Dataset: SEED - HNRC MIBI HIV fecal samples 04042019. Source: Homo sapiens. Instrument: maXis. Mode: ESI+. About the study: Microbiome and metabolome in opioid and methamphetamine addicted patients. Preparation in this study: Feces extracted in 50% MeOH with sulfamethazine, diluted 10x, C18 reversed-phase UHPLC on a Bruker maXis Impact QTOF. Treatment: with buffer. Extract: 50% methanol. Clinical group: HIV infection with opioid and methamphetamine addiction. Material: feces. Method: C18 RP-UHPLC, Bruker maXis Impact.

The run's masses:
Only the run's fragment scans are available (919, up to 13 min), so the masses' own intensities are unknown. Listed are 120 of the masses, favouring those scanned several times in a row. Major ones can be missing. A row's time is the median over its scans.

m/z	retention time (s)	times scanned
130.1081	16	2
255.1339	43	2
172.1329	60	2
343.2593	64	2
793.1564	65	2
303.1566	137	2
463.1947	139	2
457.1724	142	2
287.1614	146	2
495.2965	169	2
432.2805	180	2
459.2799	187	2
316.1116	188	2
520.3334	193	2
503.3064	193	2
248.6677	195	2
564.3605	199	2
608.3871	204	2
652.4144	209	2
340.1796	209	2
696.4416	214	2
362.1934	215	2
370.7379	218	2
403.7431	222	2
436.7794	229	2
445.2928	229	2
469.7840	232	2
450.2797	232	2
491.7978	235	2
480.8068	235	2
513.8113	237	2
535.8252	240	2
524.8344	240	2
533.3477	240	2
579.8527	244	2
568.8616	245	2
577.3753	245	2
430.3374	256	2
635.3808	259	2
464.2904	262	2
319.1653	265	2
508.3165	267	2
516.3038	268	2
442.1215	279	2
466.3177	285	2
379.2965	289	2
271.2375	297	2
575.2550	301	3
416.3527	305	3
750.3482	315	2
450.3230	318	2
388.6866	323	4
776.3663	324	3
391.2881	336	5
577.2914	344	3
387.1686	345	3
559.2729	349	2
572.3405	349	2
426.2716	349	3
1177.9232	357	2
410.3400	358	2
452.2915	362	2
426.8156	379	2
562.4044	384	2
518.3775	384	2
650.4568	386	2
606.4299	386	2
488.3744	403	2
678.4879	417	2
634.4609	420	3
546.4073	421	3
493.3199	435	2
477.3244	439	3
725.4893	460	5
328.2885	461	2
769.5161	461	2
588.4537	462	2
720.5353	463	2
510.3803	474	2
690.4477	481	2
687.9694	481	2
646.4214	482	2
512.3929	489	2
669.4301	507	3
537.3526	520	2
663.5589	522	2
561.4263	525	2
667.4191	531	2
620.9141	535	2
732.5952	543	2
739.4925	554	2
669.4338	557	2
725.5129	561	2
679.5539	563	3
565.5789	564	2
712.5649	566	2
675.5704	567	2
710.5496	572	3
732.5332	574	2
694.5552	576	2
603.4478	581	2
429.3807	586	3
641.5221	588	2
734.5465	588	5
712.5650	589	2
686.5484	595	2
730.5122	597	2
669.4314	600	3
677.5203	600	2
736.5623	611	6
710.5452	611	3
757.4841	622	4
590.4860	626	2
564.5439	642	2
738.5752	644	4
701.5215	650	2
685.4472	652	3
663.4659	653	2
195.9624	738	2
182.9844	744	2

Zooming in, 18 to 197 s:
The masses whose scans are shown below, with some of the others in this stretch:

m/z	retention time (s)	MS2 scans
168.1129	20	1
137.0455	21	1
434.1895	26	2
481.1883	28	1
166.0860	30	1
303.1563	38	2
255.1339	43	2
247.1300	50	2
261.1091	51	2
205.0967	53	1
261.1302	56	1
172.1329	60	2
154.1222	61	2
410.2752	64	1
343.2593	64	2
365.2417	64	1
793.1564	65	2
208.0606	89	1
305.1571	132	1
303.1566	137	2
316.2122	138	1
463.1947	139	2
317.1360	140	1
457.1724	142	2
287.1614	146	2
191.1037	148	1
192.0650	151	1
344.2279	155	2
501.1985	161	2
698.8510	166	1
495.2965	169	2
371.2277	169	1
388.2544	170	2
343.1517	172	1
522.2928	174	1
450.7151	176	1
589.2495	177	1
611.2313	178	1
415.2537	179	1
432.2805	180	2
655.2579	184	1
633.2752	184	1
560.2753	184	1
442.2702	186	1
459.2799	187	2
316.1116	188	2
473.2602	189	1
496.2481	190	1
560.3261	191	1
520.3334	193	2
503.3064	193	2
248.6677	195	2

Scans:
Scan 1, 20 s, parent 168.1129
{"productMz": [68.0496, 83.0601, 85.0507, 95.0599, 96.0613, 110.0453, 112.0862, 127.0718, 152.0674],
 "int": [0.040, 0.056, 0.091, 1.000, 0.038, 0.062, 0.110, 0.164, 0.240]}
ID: Ion C8H14N3O+, likely [M+H]+ of C8H13N3O; structure open.
Peaks:
- 68.0496 C4H6N+
- 83.0601 C4H7N2+ (C4H7NO lost)
- 95.0599 C5H7N2+ (C3H7NO lost)
- 112.0862 C5H10N3+ (C3H4O lost)

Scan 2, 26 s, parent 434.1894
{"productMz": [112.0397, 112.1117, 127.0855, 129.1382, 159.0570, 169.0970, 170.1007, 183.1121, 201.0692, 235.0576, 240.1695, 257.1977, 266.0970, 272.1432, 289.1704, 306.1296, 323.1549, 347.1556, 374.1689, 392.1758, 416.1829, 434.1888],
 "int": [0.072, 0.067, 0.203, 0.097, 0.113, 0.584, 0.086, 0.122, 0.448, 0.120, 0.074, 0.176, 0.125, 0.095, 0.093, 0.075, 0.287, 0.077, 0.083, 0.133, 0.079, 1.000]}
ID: Ion C17H32N5O4S2+, likely [M+H]+ of C17H31N5O4S2; structure open. Likely class: Carboxylic acids and derivatives.
Peaks:
- 112.0397 C5H6NO2+
- 112.1117 C7H14N+
- 127.0855 C6H11N2O+
- 129.1382 C7H17N2+
- 169.0970 C8H13N2O2+
- 183.1121 C9H15N2O2+
- 240.1695 C12H22N3O2+
- 257.1977 C12H25N4O2+
- 272.1432 C12H22N3O2S+
- 289.1704 C12H25N4O2S+
- 306.1296 C12H24N3O2S2+
- 374.1689 C15H28N5O2S2+ (C2H4O2 lost)
- 392.1758 C15H30N5O3S2+ (C2H2O lost)
- 434.1888 C17H32N5O4S2+ precursor

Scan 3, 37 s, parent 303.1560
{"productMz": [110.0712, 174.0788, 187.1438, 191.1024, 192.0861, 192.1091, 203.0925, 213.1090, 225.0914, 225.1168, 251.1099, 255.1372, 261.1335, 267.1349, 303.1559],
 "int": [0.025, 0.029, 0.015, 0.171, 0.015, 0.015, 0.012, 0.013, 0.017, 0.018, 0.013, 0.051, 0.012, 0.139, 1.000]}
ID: Ion C14H19N6O2+, likely [M+H]+ of C14H18N6O2; structure open.
Structure candidates for C14H18N6O2 [M+H]+, most likely first:
- Nc1nc(NC2CC2)c2ncn(C=C3CC3(CO)CO)c2n1: 31%
- C=CCNc1nc(N)nc2c1ncn2C=C1CC1(CO)CO: 5%
- something else: 64%
Peaks:
- 110.0712 C5H8N3+
- 191.1024 C8H11N6+
- 192.0861 C8H10N5O+
- 203.0925 C10H11N4O+
- 213.1090 C7H13N6O2+ (C7H6 lost)
- 261.1335 C13H17N4O2+ (CH2N2 lost)
- 267.1349 C14H15N6+ (2 H2O lost)
- 303.1559 C14H19N6O2+ precursor

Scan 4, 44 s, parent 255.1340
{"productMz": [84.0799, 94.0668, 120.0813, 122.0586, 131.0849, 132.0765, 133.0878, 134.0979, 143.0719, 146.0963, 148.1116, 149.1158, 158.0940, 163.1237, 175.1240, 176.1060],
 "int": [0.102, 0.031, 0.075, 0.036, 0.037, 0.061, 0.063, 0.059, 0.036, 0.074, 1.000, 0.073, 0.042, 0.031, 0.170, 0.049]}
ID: Ion C12H19N2O4+, likely [M+H]+ of C12H18N2O4; structure open.
Peaks:
- 84.0799 C5H10N+
- 120.0813 C8H10N+
- 146.0963 C10H12N+
- 148.1116 C10H14N+
- 175.1240 C11H15N2+ (CH4O4 lost)
- 176.1060 C11H14NO+ (CH5NO3 lost)

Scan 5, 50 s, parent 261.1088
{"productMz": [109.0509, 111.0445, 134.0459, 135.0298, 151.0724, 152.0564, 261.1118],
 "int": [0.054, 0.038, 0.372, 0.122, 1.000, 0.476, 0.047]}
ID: Ion C11H13N6O2+, likely [M+H]+ of C11H12N6O2; structure open.
Structure candidates for C11H12N6O2 [M+H]+, most likely first:
- Nc1nc(N)c2ncn(C3C=CC(C(=O)O)C3)c2n1 (in silico): 19%
- something else: 81%
Peaks:
- 109.0509 C4H5N4+
- 134.0459 C5H4N5+
- 135.0298 C5H3N4O+
- 152.0564 C5H6N5O+
- 261.1118 C11H13N6O2+ precursor

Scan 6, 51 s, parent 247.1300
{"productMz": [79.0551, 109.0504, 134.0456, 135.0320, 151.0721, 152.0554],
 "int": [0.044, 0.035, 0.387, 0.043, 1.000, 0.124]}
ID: Tentatively Nc1nc(N)c2ncn(C3C=CC(CO)C3)c2n1 (C11H14N6O, [M+H]+).
Structure candidates for C11H14N6O [M+H]+, most likely first:
- Nc1nc(N)c2ncn(C3C=CC(CO)C3)c2n1: 61%
- C=C1C(CO)C1Cn1cnc2c(N)nc(N)nc21: 5%
- cyclopent-2-en-1-yl-(2,6-diaminopurin-9-yl)methanol, Nc1nc(N)c2ncn(C(O)C3C=CCC3)c2n1: 3%
- something else: 31%
Peaks:
- 79.0551 C6H7+
- 134.0456 C5H4N5+
- 152.0554 C5H6N5O+ (C6H9N lost)

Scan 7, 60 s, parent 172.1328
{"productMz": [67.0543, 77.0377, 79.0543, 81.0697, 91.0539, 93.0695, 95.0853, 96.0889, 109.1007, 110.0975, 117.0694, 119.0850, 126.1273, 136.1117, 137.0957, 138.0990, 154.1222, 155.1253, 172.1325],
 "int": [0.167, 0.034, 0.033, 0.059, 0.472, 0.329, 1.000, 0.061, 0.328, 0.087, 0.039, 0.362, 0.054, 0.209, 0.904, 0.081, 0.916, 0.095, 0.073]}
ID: gabapentin, C9H17NO2, [M+H]+, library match (level 2). SMILES C1CCCCC1(CN)CC(=O)O. Class: Organic acids and derivatives / Carboxylic acids and derivatives.
Peaks:
- 67.0543 C5H7+
- 77.0377 C6H5+
- 79.0543 C6H7+
- 81.0697 C6H9+ (C3H9NO2 lost)
- 91.0539 C7H7+
- 93.0695 C7H9+
- 95.0853 C7H11+ (C2H7NO2 lost)
- 109.1007 C8H13+ (CH5NO2 lost)
- 110.0975 C7H12N+ (C2H6O2 lost)
- 119.0850 C9H11+ (2 H2O + NH3 lost)
- 126.1273 C8H16N+ (CH2O2 lost)
- 136.1117 C9H14N+ (2 H2O lost)
- 137.0957 C9H13O+ (H2O + NH3 lost)
- 154.1222 C9H16NO+ (H2O lost)
- 172.1325 C9H18NO2+ precursor

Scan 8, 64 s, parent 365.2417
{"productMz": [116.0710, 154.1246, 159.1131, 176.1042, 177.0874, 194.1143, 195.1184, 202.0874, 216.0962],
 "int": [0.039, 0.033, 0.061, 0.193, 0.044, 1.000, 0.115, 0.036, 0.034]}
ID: Comes out with scan 7, and together they fit one molecule, C9H17NO2, as [M+H]+ there and [2M+Na]+ here. So this ion is probably C18H34N2NaO4+.
Peaks:
- 176.1042 C9H15NNaO+
- 194.1143 C9H17NNaO2+

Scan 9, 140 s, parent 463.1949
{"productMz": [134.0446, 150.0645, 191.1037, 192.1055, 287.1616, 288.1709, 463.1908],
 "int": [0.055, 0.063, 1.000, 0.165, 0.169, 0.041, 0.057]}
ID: Tentatively abacavir 5'-glucuronide, Nc1nc(NC2CC2)c2ncn(C3C=CC(COC4OC(C(=O)O)C(O)C(O)C4O)C3)c2n1 or a related isomer (C20H26N6O7, [M+H]+). Likely class: Purine nucleosides.
Peaks:
- 287.1616 C14H19N6O+
- 288.1709 C16H22N3O2+
- 463.1908 C20H27N6O7+ precursor

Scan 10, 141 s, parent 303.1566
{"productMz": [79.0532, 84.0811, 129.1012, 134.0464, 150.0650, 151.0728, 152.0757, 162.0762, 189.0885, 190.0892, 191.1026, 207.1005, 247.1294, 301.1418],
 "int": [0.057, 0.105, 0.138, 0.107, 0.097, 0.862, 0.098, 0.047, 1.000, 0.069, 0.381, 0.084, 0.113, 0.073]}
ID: Ion C14H19N6O2+, likely [M+H]+ of C14H18N6O2; structure open. Likely class: Nucleoside and nucleotide analogues.
Peaks:
- 79.0532 C6H7+
- 84.0811 C5H10N+
- 129.1012 C6H13N2O+
- 134.0464 C5H4N5+
- 150.0650 C7H8N3O+
- 162.0762 C7H8N5+
- 189.0885 C8H9N6+
- 191.1026 C8H11N6+
- 247.1294 C11H15N6O+ (C3H4O lost)

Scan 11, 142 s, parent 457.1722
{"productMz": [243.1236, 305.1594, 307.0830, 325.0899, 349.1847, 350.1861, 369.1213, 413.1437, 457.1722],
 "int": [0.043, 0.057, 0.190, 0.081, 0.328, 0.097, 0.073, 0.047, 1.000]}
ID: [M+Na]+ of C16H34O11S, probably O=S(=O)(O)CCOCCOCCOCCOCCOCCOCCOCCO. A better scan would help confirm this.
Structure candidates for C16H34O11S [M+Na]+, most likely first:
- O=S(=O)(O)CCOCCOCCOCCOCCOCCOCCOCCO: 72%
- something else: 28%
Peaks:
- 243.1236 C12H19O5+
- 305.1594 C14H25O7+
- 307.0830 C10H20NaO7S+
- 457.1722 C16H34NaO11S+ precursor

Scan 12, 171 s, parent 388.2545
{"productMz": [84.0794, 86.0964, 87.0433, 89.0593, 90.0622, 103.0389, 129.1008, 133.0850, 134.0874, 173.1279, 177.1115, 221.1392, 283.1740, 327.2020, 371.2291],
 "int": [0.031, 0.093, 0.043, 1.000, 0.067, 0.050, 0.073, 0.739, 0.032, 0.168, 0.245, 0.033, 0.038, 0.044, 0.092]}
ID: [M+NH4]+ of C16H34O9, probably Octaethylene glycol, OCCOCCOCCOCCOCCOCCOCCOCCO. Likely class: Organooxygen compounds.
Structure candidates for C16H34O9 [M+NH4]+, most likely first:
- Octaethylene glycol, OCCOCCOCCOCCOCCOCCOCCOCCO: 87%
- something else: 13%
Peaks:
- 87.0433 C4H7O2+
- 89.0593 C4H9O2+ from *CCOCCO
- 103.0389 C4H7O3+
- 133.0850 C6H13O3+ from *CCOCCOCCO
- 177.1115 C8H17O4+ from *CCOCCOCCOCCO
- 327.2020 C14H31O8+ from *OCCOCCOCCOCCOCCOCCOCCO
- 371.2291 C16H35O9+ (NH3 lost)

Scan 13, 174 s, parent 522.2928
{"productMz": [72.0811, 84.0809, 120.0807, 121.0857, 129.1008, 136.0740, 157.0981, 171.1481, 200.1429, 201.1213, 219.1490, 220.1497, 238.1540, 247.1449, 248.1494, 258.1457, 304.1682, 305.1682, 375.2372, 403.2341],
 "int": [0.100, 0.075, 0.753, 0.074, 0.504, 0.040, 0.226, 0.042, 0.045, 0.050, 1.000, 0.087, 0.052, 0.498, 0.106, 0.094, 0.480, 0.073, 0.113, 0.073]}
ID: By mass alone: 120.0807 C8H10N+, 84.0809 C5H10N+, 72.0811 C4H10N+. Commonly read as 120.0807 (phenylalanine immonium), though other structures fit.

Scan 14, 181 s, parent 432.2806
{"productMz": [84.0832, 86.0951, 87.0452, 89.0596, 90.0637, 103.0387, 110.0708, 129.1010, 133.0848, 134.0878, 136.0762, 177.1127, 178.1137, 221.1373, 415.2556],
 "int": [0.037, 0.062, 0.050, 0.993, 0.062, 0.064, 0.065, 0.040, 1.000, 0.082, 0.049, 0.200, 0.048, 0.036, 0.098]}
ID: [M+NH4]+ of C18H38O10, probably Nonaethylene glycol, OCCOCCOCCOCCOCCOCCOCCOCCOCCO. Likely class: Organooxygen compounds.
Structure candidates for C18H38O10 [M+NH4]+, most likely first:
- Nonaethylene glycol, OCCOCCOCCOCCOCCOCCOCCOCCOCCO: 86%
- something else: 14%
Peaks:
- 87.0452 C4H7O2+
- 89.0596 C4H9O2+ from *CCOCCO
- 103.0387 C4H7O3+
- 133.0848 C6H13O3+ from *CCOCCOCCO
- 177.1127 C8H17O4+ from *CCOCCOCCOCCO
- 415.2556 C18H39O10+ (NH3 lost)

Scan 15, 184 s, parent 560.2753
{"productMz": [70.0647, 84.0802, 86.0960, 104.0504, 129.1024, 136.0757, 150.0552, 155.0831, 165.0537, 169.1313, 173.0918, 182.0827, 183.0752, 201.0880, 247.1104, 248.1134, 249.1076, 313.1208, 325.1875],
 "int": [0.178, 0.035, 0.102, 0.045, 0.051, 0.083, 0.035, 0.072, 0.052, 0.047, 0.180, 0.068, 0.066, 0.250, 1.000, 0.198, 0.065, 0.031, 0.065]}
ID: Ion C24H42N5O8S+, likely [M+H]+ of C24H41N5O8S; structure open. Likely class: Polypeptides.
Structure candidates for C24H41N5O8S [M+H]+, most likely first:
- CCC(C)C(NC(=O)C(C)NC(=O)C(N)CCC(=O)O)C(=O)N1CCCC1C(=O)NC(CCSC)C(=O)O: 18%
- CSCCC(NC(=O)C1CCCN1C(=O)C(CC(C)C)NC(=O)C(CCC(=O)O)NC(=O)C(C)N)C(=O)O (in silico): 5%
- CCC(C)C(NC(=O)C(CCC(=O)O)NC(=O)C(C)N)C(=O)N1CCCC1C(=O)NC(CCSC)C(=O)O (in silico): 3%
- something else: 74%
Peaks:
- 70.0647 C4H8N+
- 86.0960 C5H12N+
- 104.0504 C7H6N+
- 129.1024 C6H13N2O+
- 136.0757 C8H10NO+
- 165.0537 C9H9O3+
- 173.0918 C7H13N2O3+
- 183.0752 C8H11N2O3+
- 201.0880 C8H13N2O4+
- 249.1076 C9H17N2O6+

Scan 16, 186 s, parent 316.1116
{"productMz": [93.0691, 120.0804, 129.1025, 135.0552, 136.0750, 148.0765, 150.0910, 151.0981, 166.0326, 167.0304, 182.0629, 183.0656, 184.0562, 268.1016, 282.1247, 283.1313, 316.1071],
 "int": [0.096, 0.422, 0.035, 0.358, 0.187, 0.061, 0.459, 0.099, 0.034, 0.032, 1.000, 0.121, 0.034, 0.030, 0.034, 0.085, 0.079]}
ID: [M+H]+ of C16H17N3O2S, probably 5-O-Desmethyl Omeprazole Sulfide, COc1c(C)cnc(CSc2nc3ccc(O)cc3[nH]2)c1C. Likely class: Benzimidazoles.
Structure candidates for C16H17N3O2S [M+H]+, most likely first:
- 5-O-Desmethyl Omeprazole Sulfide, COc1c(C)cnc(CSc2nc3ccc(O)cc3[nH]2)c1C: 76%
- something else: 24%
Peaks:
- 93.0691 C7H9+
- 120.0804 C8H10N+
- 135.0552 C7H7N2O+ from *c1nc2ccc(O)cc2[nH]1
- 136.0750 C8H10NO+ from *c1ncc(C)c(OC)c1C
- 148.0765 C9H10NO+
- 150.0910 C9H12NO+ from *Cc1ncc(C)c(OC)c1C
- 182.0629 C9H12NOS+ from *SCc1ncc(C)c(OC)c1C
- 316.1071 C16H18N3O2S+ precursor

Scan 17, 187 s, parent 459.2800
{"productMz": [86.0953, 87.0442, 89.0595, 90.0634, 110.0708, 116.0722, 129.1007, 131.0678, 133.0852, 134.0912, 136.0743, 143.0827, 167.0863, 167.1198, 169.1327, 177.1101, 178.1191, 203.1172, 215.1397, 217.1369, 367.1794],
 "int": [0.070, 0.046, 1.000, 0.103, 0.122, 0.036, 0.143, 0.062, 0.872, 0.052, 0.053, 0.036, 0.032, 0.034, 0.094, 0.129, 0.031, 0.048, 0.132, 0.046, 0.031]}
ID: By mass alone: 89.0595 C4H9O2+, 86.0953 C5H12N+. Commonly read as 89.0595 (polyethylene glycol unit), though other structures fit. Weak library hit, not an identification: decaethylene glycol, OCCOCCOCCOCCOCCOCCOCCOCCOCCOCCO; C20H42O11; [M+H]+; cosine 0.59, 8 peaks.

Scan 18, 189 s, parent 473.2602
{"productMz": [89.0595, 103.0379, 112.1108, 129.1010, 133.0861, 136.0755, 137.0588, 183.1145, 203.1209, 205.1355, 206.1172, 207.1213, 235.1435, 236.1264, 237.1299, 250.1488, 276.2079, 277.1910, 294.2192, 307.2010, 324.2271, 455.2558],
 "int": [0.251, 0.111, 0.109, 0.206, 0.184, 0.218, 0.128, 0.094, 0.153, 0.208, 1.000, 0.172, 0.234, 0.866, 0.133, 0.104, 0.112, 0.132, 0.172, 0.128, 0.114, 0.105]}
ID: By mass alone: 112.1108 C7H14N+, 103.0379 C4H7O3+, 89.0595 C4H9O2+. Commonly read as 89.0595 (polyethylene glycol unit), though other structures fit.

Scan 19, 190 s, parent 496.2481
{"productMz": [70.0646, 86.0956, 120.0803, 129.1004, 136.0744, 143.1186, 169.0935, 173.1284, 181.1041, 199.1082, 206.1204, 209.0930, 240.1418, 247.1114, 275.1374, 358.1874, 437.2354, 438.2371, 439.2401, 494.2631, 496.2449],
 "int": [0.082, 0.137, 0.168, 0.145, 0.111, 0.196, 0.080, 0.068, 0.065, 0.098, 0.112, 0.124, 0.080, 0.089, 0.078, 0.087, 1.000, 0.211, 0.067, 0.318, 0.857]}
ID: Tentative composition C27H34N3O6+. A better scan would help confirm this.

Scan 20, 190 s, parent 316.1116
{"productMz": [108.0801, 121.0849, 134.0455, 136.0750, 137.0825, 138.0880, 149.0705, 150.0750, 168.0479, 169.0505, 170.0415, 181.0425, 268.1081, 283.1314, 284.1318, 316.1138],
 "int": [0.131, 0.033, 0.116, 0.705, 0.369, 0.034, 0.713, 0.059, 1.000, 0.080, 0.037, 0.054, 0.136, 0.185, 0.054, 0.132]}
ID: [M+H]+, C16H17N3O2S, COc1ccc2[nH]c(SCc3[nH]cc(C)c(=O)c3C)nc2c1, Omeprazole 4-desmethylthioether [level 2]. Compound class: Benzimidazoles.
Peaks:
- 108.0801 C7H10N+
- 136.0750 C8H10NO+ from *Cc1[nH]cc(C)c(=O)c1C
- 149.0705 C8H9N2O+ from *c1nc2cc(OC)ccc2[nH]1
- 168.0479 C8H10NOS+ from *SCc1[nH]cc(C)c(=O)c1C
- 181.0425 C8H9N2OS+ from *Sc1nc2cc(OC)ccc2[nH]1
- 268.1081 C15H14N3O2+ (CH4S lost)
- 316.1138 C16H18N3O2S+ precursor

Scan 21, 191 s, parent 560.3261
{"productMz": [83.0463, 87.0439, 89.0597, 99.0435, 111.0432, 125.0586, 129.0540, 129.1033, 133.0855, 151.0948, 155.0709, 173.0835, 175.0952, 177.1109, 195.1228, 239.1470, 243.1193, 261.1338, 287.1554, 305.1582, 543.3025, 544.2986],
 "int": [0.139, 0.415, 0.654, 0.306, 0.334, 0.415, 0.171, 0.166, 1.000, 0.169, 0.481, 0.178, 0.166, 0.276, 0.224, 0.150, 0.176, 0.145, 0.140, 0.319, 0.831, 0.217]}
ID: Composition C24H50NO13+; not identified further.
Peaks:
- 87.0439 C4H7O2+
- 89.0597 C4H9O2+
- 99.0435 C5H7O2+
- 111.0432 C6H7O2+
- 125.0586 C7H9O2+
- 129.0540 C6H9O3+
- 133.0855 C6H13O3+
- 151.0948 C6H15O4+
- 155.0709 C8H11O3+
- 175.0952 C8H15O4+
- 177.1109 C8H17O4+
- 195.1228 C8H19O5+
- 239.1470 C10H23O6+
- 261.1338 C12H21O6+
- 305.1582 C14H25O7+
- 543.3025 C24H47O13+ (NH3 lost)
- 544.2986 C23H46NO13+ (CH4 lost)

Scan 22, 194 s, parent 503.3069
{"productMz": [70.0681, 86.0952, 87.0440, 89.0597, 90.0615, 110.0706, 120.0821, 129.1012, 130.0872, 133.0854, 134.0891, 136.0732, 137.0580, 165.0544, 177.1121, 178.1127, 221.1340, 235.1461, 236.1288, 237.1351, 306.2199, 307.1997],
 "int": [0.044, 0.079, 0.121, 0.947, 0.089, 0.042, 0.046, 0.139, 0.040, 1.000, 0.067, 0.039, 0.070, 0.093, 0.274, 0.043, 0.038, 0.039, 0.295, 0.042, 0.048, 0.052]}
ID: By mass alone: 89.0597 C4H9O2+, 87.0440 C4H7O2+, 86.0952 C5H12N+. Commonly read as 89.0597 (polyethylene glycol unit), though other structures fit. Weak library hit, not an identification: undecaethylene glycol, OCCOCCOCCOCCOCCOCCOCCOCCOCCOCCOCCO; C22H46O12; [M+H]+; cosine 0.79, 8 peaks.

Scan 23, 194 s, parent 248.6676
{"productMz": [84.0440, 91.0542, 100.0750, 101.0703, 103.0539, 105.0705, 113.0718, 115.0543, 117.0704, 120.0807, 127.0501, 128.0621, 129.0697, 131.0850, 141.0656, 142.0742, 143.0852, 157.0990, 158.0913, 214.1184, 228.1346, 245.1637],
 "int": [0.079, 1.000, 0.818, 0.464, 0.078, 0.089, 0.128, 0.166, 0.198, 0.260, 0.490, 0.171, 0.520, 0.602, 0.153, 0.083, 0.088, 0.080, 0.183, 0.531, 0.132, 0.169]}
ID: Not annotated.

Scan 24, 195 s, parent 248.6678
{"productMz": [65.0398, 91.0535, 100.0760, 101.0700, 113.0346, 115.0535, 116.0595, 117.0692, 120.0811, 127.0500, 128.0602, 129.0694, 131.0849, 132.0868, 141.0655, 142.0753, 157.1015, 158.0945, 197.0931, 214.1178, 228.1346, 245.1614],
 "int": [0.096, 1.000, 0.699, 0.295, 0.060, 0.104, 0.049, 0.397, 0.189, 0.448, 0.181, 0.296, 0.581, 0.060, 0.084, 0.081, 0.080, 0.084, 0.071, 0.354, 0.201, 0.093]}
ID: Not annotated.

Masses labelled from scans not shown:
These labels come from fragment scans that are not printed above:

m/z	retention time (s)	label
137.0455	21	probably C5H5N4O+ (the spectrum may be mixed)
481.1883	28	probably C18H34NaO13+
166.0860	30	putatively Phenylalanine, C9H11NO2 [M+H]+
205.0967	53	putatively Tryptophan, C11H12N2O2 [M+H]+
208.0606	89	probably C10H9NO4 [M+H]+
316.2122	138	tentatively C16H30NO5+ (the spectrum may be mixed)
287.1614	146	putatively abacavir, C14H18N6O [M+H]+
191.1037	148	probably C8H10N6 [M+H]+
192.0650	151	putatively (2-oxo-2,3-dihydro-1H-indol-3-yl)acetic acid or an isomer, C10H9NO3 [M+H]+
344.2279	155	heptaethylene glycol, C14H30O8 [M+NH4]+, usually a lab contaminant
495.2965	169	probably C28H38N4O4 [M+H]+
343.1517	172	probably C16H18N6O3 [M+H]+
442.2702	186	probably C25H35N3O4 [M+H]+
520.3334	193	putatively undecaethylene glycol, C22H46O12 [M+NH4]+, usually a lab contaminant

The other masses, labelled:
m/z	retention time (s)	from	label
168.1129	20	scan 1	probably C8H13N3O [M+H]+
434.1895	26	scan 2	probably C17H31N5O4S2 [M+H]+
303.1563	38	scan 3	probably C14H18N6O2 [M+H]+
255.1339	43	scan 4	probably C12H18N2O4 [M+H]+
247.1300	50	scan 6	tentatively Nc1nc(N)c2ncn(C3C=CC(CO)C3)c2n1, C11H14N6O [M+H]+
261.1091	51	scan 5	probably C11H12N6O2 [M+H]+
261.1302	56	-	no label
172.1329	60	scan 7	putatively gabapentin, C9H17NO2 [M+H]+
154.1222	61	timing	probably [M+H-H2O]+ of the molecule that gives 172.1329 (putatively gabapentin)
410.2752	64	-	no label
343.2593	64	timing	probably [2M+H]+ of the molecule that gives 172.1329 (putatively gabapentin)
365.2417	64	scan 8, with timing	probably [2M+Na]+ of the molecule that gives 172.1329 (putatively gabapentin)
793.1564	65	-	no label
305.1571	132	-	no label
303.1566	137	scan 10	probably C14H18N6O2 [M+H]+
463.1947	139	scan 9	tentatively abacavir 5'-glucuronide or an isomer, C20H26N6O7 [M+H]+
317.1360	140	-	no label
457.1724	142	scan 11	likely O=S(=O)(O)CCOCCOCCOCCOCCOCCOCCOCCO, C16H34O11S [M+Na]+, usually a lab contaminant
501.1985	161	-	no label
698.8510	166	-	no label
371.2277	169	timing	probably [M+H]+ of the molecule that gives 388.2544 (likely Octaethylene glycol), usually a lab contaminant
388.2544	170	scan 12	likely Octaethylene glycol, C16H34O9 [M+NH4]+, usually a lab contaminant
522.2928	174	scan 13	no label
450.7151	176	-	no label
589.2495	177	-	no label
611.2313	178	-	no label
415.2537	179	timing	probably [M+H]+ of the molecule that gives 432.2805 (likely Nonaethylene glycol), usually a lab contaminant
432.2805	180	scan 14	likely Nonaethylene glycol, C18H38O10 [M+NH4]+, usually a lab contaminant
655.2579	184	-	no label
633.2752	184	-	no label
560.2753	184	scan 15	probably C24H41N5O8S [M+H]+
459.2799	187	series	probably an ethoxylated polymer, one of a series 44.026 Da apart in neutral mass
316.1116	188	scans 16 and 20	likely 5-O-Desmethyl Omeprazole Sulfide, C16H17N3O2S [M+H]+
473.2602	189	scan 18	no label
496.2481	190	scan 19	tentatively C27H34N3O6+
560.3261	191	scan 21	C24H50NO13+
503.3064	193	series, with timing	probably [M+H]+ of the molecule that gives 520.3334 (putatively undecaethylene glycol), usually a lab contaminant
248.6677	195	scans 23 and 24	no label

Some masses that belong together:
- At 60 s, 4 masses probably come from one molecule, putatively gabapentin (C9H17NO2): 172.1329 [M+H]+, 154.1222 [M+H-H2O]+, 343.2593 [2M+H]+ and 365.2417 [2M+Na]+.
- At 170 s, 2 masses probably come from one molecule, likely Octaethylene glycol (C16H34O9), usually a lab contaminant: 388.2544 [M+NH4]+ and 371.2277 [M+H]+.
- At 180 s, 2 masses probably come from one molecule, likely Nonaethylene glycol (C18H38O10), usually a lab contaminant: 432.2805 [M+NH4]+ and 415.2537 [M+H]+.
- At 193 s, 2 masses probably come from one molecule, putatively undecaethylene glycol (C22H46O12), usually a lab contaminant: 520.3334 [M+NH4]+ and 503.3064 [M+H]+.